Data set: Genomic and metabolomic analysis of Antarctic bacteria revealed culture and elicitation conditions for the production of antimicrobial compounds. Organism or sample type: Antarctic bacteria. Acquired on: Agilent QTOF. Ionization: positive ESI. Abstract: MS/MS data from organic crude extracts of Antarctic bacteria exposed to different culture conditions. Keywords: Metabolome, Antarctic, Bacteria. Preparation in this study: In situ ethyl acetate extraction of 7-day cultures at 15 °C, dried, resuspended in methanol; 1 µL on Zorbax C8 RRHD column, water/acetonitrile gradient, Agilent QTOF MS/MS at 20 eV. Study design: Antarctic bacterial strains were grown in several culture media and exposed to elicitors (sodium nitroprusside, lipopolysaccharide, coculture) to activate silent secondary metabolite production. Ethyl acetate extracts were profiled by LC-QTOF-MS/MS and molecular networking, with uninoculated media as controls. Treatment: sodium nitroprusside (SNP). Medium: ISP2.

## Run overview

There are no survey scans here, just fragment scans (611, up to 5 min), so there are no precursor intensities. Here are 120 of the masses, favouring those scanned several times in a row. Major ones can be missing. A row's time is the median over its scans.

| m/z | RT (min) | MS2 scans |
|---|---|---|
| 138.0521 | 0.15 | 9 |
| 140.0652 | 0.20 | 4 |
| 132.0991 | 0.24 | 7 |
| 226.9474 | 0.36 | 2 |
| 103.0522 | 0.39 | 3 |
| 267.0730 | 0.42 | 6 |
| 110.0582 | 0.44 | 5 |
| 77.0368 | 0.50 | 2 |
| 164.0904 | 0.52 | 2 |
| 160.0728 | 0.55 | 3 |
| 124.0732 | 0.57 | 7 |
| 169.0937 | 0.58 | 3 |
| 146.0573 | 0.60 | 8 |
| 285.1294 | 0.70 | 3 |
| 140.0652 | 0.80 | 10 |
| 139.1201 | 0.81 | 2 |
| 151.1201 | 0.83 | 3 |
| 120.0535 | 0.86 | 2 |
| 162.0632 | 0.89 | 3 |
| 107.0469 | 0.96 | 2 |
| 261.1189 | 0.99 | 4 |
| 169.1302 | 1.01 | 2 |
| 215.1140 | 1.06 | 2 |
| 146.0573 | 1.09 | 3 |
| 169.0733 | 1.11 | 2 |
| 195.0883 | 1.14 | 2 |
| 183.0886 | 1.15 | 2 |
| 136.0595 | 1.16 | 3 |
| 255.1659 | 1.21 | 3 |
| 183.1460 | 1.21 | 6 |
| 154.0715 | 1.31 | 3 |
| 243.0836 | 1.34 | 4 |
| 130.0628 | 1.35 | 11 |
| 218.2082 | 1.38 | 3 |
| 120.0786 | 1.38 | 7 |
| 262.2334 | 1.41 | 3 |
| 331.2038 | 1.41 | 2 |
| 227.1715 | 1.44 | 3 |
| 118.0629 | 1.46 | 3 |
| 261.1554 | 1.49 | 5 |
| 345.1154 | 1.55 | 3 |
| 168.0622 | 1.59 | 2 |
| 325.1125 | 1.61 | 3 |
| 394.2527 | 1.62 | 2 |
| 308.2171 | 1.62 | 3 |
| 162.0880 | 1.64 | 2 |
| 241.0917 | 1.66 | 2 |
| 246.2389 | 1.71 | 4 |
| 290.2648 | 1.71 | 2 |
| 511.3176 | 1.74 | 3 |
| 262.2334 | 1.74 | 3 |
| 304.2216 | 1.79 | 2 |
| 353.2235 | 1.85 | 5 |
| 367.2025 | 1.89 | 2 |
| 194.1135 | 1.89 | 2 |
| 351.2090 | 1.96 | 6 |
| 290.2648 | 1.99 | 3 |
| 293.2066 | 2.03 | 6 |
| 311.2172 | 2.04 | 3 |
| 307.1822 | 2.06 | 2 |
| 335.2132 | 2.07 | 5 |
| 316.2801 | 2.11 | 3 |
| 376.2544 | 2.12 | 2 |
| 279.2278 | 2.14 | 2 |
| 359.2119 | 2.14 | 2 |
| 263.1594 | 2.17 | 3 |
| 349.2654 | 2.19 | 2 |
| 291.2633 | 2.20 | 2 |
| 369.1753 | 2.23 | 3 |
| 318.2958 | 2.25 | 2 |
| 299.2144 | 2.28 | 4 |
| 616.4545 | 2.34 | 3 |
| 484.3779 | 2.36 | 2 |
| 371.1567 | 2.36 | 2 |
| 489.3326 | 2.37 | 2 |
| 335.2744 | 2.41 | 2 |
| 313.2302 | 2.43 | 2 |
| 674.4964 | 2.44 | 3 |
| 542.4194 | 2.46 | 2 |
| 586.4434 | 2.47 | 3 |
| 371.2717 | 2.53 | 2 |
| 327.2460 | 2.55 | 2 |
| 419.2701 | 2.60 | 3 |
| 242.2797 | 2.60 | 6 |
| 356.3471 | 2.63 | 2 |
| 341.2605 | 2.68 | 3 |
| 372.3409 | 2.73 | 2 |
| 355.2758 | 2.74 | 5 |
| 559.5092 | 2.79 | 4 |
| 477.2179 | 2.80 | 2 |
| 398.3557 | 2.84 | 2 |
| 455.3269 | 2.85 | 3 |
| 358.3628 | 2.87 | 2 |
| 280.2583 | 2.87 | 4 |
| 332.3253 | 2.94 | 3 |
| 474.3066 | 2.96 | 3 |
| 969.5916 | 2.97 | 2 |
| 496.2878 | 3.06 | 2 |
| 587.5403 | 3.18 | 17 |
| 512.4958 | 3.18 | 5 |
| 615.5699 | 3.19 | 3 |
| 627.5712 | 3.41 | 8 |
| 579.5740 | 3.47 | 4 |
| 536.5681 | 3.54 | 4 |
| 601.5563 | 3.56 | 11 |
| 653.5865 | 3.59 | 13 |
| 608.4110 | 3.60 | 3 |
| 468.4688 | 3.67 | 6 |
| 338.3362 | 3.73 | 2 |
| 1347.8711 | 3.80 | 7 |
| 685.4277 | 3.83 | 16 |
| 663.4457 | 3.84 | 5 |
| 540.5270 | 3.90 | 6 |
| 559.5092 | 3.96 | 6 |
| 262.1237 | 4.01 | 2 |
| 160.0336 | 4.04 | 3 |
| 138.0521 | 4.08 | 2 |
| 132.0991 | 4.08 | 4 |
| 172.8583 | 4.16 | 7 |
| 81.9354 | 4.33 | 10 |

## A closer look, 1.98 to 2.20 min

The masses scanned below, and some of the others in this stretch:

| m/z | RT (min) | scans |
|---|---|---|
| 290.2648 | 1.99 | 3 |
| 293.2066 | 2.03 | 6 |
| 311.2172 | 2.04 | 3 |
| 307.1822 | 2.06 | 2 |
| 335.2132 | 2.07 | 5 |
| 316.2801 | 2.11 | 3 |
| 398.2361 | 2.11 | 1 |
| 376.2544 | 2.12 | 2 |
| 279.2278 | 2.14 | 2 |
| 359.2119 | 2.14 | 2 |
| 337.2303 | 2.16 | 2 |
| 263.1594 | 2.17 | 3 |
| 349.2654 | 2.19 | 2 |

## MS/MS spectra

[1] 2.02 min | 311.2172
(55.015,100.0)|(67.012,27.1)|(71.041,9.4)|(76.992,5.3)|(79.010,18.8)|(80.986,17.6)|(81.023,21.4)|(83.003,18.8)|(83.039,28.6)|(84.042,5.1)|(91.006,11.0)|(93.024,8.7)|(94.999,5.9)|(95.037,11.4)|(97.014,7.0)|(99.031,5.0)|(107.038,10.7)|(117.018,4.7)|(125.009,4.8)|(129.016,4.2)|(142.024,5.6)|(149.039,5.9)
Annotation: Ion formula probably C18H31O4+. This scan alone may not settle the call. Some main peaks are unassigned, so the spectrum may be mixed.

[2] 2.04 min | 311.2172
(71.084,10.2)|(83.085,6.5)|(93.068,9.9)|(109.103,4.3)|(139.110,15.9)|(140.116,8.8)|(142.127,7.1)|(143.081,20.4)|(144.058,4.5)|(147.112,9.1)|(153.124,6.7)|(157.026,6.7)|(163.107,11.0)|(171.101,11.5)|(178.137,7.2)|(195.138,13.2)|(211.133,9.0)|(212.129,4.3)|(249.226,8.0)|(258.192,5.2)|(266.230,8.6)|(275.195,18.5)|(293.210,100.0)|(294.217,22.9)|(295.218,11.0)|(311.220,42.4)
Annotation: C18H31O4+; most likely C18H30O4 as [M+H]+. No structure assigned. This scan alone may not settle the call. Estimated probability 0.75.
Annotated peaks:
m/z 71.084 C5H11+
m/z 83.085 C6H11+
m/z 93.068 C7H9+
m/z 139.110 C9H15O+ (C9H16O3 lost)
m/z 171.101 C9H15O3+ (C9H16O lost)
m/z 195.138 C12H19O2+ (C6H12O2 lost)
m/z 211.133 C12H19O3+ (C6H12O lost)
m/z 293.210 C18H29O3+ (H2O lost)
m/z 311.220 C18H31O4+ (precursor)

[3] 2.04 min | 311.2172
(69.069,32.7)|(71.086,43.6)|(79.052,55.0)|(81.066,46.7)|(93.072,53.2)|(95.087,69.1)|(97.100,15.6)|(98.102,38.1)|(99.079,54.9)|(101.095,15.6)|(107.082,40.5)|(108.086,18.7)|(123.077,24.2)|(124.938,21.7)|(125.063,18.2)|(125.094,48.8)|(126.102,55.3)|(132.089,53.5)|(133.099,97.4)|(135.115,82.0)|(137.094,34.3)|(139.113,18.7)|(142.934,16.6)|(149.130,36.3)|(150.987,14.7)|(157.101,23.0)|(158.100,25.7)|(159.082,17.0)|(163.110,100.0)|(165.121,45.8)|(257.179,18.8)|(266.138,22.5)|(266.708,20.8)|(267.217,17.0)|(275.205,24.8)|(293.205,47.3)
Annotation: Ion formula C18H31O4+; adduct and structure open. This scan alone may not settle the call. Some main peaks are unassigned, so the spectrum may be mixed.

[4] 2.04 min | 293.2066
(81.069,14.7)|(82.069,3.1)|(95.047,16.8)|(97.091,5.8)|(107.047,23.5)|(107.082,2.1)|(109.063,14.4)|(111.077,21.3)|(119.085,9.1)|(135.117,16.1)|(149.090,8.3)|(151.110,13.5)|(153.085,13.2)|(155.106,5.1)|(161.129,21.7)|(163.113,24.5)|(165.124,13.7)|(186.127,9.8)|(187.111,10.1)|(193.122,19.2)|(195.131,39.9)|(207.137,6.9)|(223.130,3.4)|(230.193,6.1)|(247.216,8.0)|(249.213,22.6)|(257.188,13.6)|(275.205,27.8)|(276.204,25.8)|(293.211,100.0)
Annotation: Low-mass fragments fit 149.090 C5H13N2O3+, 135.117 C10H15+, 119.085 C9H11+. No formula scored well. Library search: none.

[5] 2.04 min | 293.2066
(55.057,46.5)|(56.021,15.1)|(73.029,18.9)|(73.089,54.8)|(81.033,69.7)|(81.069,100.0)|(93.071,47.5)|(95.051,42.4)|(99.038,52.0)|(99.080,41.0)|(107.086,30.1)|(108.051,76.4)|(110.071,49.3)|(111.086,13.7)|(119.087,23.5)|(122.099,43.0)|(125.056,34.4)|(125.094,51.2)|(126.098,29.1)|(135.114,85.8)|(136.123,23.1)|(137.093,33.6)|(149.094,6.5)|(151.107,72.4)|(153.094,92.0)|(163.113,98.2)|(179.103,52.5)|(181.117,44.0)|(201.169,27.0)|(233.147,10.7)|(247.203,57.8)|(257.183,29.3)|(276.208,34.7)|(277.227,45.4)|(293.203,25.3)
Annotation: Precursor loses CH2O2 to 247.203. Low-mass fragments fit 107.086 C8H11+, 73.029 C3H5O2+. No formula scored well. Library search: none.

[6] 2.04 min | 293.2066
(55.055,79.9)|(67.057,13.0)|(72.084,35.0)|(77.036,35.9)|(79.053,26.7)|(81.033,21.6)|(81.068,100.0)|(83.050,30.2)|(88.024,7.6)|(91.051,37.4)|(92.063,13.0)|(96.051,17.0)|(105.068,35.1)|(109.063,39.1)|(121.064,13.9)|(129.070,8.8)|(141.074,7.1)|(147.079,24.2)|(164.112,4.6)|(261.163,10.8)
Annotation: Low-mass fragments fit 55.055 C4H7+. No formula scored well. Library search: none.

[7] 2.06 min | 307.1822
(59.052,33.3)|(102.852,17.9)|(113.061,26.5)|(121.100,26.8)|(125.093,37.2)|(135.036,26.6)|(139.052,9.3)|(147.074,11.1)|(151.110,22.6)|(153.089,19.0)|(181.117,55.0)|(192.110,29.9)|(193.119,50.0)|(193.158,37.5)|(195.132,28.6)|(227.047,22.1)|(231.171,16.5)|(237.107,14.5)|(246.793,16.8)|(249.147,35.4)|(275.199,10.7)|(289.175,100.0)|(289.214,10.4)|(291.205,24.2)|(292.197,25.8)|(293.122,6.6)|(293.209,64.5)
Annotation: Low-mass fragments fit 147.074 C5H11N2O3+, 113.061 C6H9O2+. No formula scored well. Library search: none.

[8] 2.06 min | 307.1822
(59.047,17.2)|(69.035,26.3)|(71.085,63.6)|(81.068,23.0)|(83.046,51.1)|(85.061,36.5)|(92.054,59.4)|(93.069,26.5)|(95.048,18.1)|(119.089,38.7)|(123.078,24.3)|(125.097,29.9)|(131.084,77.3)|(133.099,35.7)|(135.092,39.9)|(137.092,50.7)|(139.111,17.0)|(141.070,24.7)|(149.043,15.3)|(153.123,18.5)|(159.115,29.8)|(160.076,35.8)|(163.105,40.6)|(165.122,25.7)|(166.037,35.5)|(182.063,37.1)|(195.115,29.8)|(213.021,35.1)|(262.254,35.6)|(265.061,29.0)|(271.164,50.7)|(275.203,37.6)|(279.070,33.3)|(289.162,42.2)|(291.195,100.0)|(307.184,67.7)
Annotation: Low-mass fragments fit 141.070 C11H9+, 71.085 C5H11+, 69.035 C4H5O+. No formula scored well. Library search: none.

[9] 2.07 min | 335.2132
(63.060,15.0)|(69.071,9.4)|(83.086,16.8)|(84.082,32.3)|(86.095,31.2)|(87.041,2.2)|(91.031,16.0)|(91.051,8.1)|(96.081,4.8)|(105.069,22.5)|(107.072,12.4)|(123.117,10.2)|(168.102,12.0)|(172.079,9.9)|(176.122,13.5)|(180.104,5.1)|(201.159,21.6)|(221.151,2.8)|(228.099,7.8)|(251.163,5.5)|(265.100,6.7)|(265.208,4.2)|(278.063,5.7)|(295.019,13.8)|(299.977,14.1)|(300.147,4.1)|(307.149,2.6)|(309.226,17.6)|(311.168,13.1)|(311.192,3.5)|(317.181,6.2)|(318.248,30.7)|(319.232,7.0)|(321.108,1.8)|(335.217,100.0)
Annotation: Low-mass fragments fit 123.117 C9H15+, 96.081 C6H10N+, 86.095 C5H12N+, 84.082 C5H10N+, 83.086 C6H11+, 69.071 C5H9+. No formula scored well. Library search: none.

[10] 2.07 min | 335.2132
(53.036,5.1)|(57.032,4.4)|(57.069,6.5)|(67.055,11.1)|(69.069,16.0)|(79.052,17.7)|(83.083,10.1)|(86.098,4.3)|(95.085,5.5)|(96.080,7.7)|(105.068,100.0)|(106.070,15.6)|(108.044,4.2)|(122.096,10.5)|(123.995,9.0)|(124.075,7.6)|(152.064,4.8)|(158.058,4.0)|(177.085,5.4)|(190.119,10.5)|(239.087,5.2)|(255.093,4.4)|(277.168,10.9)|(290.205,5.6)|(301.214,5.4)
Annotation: Low-mass fragments fit 122.096 C8H12N+, 69.069 C5H9+, 67.055 C5H7+, 57.069 C4H9+. No formula scored well. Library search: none.

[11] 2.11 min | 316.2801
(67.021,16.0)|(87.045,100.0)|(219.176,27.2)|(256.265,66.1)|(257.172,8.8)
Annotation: Ion formula C18H38NO3+; adduct and structure open. This scan alone may not settle the call. Estimated probability 0.93.
Annotated peaks:
m/z 87.045 C4H7O2+
m/z 256.265 C16H34NO+ (C2H4O2 lost)

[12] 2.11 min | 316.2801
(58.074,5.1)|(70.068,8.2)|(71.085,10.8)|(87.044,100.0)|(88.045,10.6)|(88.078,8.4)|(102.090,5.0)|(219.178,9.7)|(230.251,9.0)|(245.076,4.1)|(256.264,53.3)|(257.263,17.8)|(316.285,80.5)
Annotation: Ion formula C18H38NO3+; adduct and structure open. This scan alone may not settle the call. Estimated probability 0.95.
Annotated peaks:
m/z 71.085 C5H11+
m/z 87.044 C4H7O2+
m/z 102.090 C5H12NO+
m/z 256.264 C16H34NO+ (C2H4O2 lost)
m/z 316.285 C18H38NO3+ (precursor)

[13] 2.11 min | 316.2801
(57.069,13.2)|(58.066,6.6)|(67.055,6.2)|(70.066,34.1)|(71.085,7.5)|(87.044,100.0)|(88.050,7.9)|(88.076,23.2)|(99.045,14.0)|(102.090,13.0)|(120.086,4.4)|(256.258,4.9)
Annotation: Ion formula probably C18H38NO3+. This scan alone may not settle the call. Estimated probability 0.78.
Annotated peaks:
m/z 57.069 C4H9+
m/z 58.066 C3H8N+
m/z 67.055 C5H7+
m/z 70.066 C4H8N+
m/z 71.085 C5H11+
m/z 87.044 C4H7O2+
m/z 88.076 C4H10NO+
m/z 99.045 C5H7O2+
m/z 102.090 C5H12NO+

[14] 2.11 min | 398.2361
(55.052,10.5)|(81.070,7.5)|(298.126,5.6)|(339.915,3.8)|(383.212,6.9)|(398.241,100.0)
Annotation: Ion formula C21H33N3NaO3+; adduct and structure open. This ion alone may not settle the call.

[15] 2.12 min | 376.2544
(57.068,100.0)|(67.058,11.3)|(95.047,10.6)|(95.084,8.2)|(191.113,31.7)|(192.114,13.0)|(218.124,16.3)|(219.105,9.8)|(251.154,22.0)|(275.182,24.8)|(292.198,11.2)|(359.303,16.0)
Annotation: [M+H]+ of C21H33N3O3; best candidate, uncertain: CC(C)(C)C(=O)Nc1cc(NC(=O)C(C)(C)C)cc(NC(=O)C(C)(C)C)c1. This scan alone may not settle the call. Estimated probability 0.60.
Annotated peaks:
m/z 57.068 C4H9+
m/z 95.084 C7H11+
m/z 292.198 C16H26N3O2+ (C5H8O lost)
Possible structures for C21H33N3O3 [M+H]+ (probability):
CC(C)(C)C(=O)Nc1cc(NC(=O)C(C)(C)C)cc(NC(=O)C(C)(C)C)c1 60%
other 40%

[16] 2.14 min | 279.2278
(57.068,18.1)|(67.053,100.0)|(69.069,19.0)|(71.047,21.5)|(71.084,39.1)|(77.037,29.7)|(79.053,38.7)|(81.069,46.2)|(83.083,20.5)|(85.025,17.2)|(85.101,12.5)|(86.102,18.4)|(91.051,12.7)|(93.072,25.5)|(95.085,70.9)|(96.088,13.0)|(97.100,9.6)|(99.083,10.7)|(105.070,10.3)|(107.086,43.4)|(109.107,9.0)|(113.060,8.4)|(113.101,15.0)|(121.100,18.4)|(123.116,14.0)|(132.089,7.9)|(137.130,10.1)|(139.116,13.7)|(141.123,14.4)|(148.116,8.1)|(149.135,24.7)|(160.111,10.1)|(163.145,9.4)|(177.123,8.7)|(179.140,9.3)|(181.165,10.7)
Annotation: Ion formula probably C18H31O2+. This scan alone may not settle the call. Estimated probability 0.76.
Annotated peaks:
m/z 57.068 C4H9+
m/z 67.053 C5H7+
m/z 69.069 C5H9+
m/z 71.084 C5H11+
m/z 77.037 C6H5+
m/z 79.053 C6H7+
m/z 81.069 C6H9+ (C12H22O2 lost)
m/z 85.101 C6H13+ (C12H18O2 lost)
m/z 95.085 C7H11+ (C11H20O2 lost)
m/z 97.100 C7H13+ (C11H18O2 lost)
m/z 105.070 C8H9+ (C10H22O2 lost)
m/z 107.086 C8H11+ (C10H20O2 lost)
m/z 113.060 C6H9O2+ (C12H22 lost)
m/z 121.100 C9H13+ (C9H18O2 lost)
m/z 123.116 C9H15+ (C9H16O2 lost)

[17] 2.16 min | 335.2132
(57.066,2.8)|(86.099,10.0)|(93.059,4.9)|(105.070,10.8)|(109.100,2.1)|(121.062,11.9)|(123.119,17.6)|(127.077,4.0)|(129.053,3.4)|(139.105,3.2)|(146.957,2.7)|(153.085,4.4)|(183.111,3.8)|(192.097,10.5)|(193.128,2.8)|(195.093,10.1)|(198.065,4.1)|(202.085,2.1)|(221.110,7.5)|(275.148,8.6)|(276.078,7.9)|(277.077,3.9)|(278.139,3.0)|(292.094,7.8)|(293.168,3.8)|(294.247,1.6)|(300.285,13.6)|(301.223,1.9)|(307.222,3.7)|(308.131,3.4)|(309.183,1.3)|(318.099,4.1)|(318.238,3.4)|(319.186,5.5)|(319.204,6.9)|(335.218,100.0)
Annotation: Precursor loses C3H6 to 293.168. Low-mass fragments fit 105.070 C8H9+. No formula scored well. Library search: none.

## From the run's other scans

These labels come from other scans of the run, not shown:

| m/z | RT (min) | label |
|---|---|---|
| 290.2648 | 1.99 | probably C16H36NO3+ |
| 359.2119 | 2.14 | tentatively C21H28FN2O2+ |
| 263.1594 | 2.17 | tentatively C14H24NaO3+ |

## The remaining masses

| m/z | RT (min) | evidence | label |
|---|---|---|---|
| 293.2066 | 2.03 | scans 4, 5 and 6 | unknown |
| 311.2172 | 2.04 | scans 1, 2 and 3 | probably C18H30O4 [M+H]+ |
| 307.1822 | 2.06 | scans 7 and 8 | unknown |
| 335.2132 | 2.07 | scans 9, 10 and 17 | unknown |
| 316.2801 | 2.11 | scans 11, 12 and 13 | probably C18H38NO3+ |
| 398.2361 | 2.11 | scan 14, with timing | probably [M+Na]+ of the molecule that gives 376.2544 (C21H33N3O3), usually a lab contaminant |
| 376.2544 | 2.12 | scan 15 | tentatively CC(C)(C)C(=O)Nc1cc(NC(=O)C(C)(C)C)cc(NC(=O)C(C)(C)C)c1, C21H33N3O3 [M+H]+, usually a lab contaminant |
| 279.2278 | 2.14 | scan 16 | tentatively C18H31O2+ |
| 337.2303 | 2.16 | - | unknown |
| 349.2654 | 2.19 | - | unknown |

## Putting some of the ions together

- At 2.12 min, 2 masses probably come from one molecule, tentatively CC(C)(C)C(=O)Nc1cc(NC(=O)C(C)(C)C)cc(NC(=O)C(C)(C)C)c1 (C21H33N3O3), usually a lab contaminant: 376.2544 [M+H]+ and 398.2361 [M+Na]+.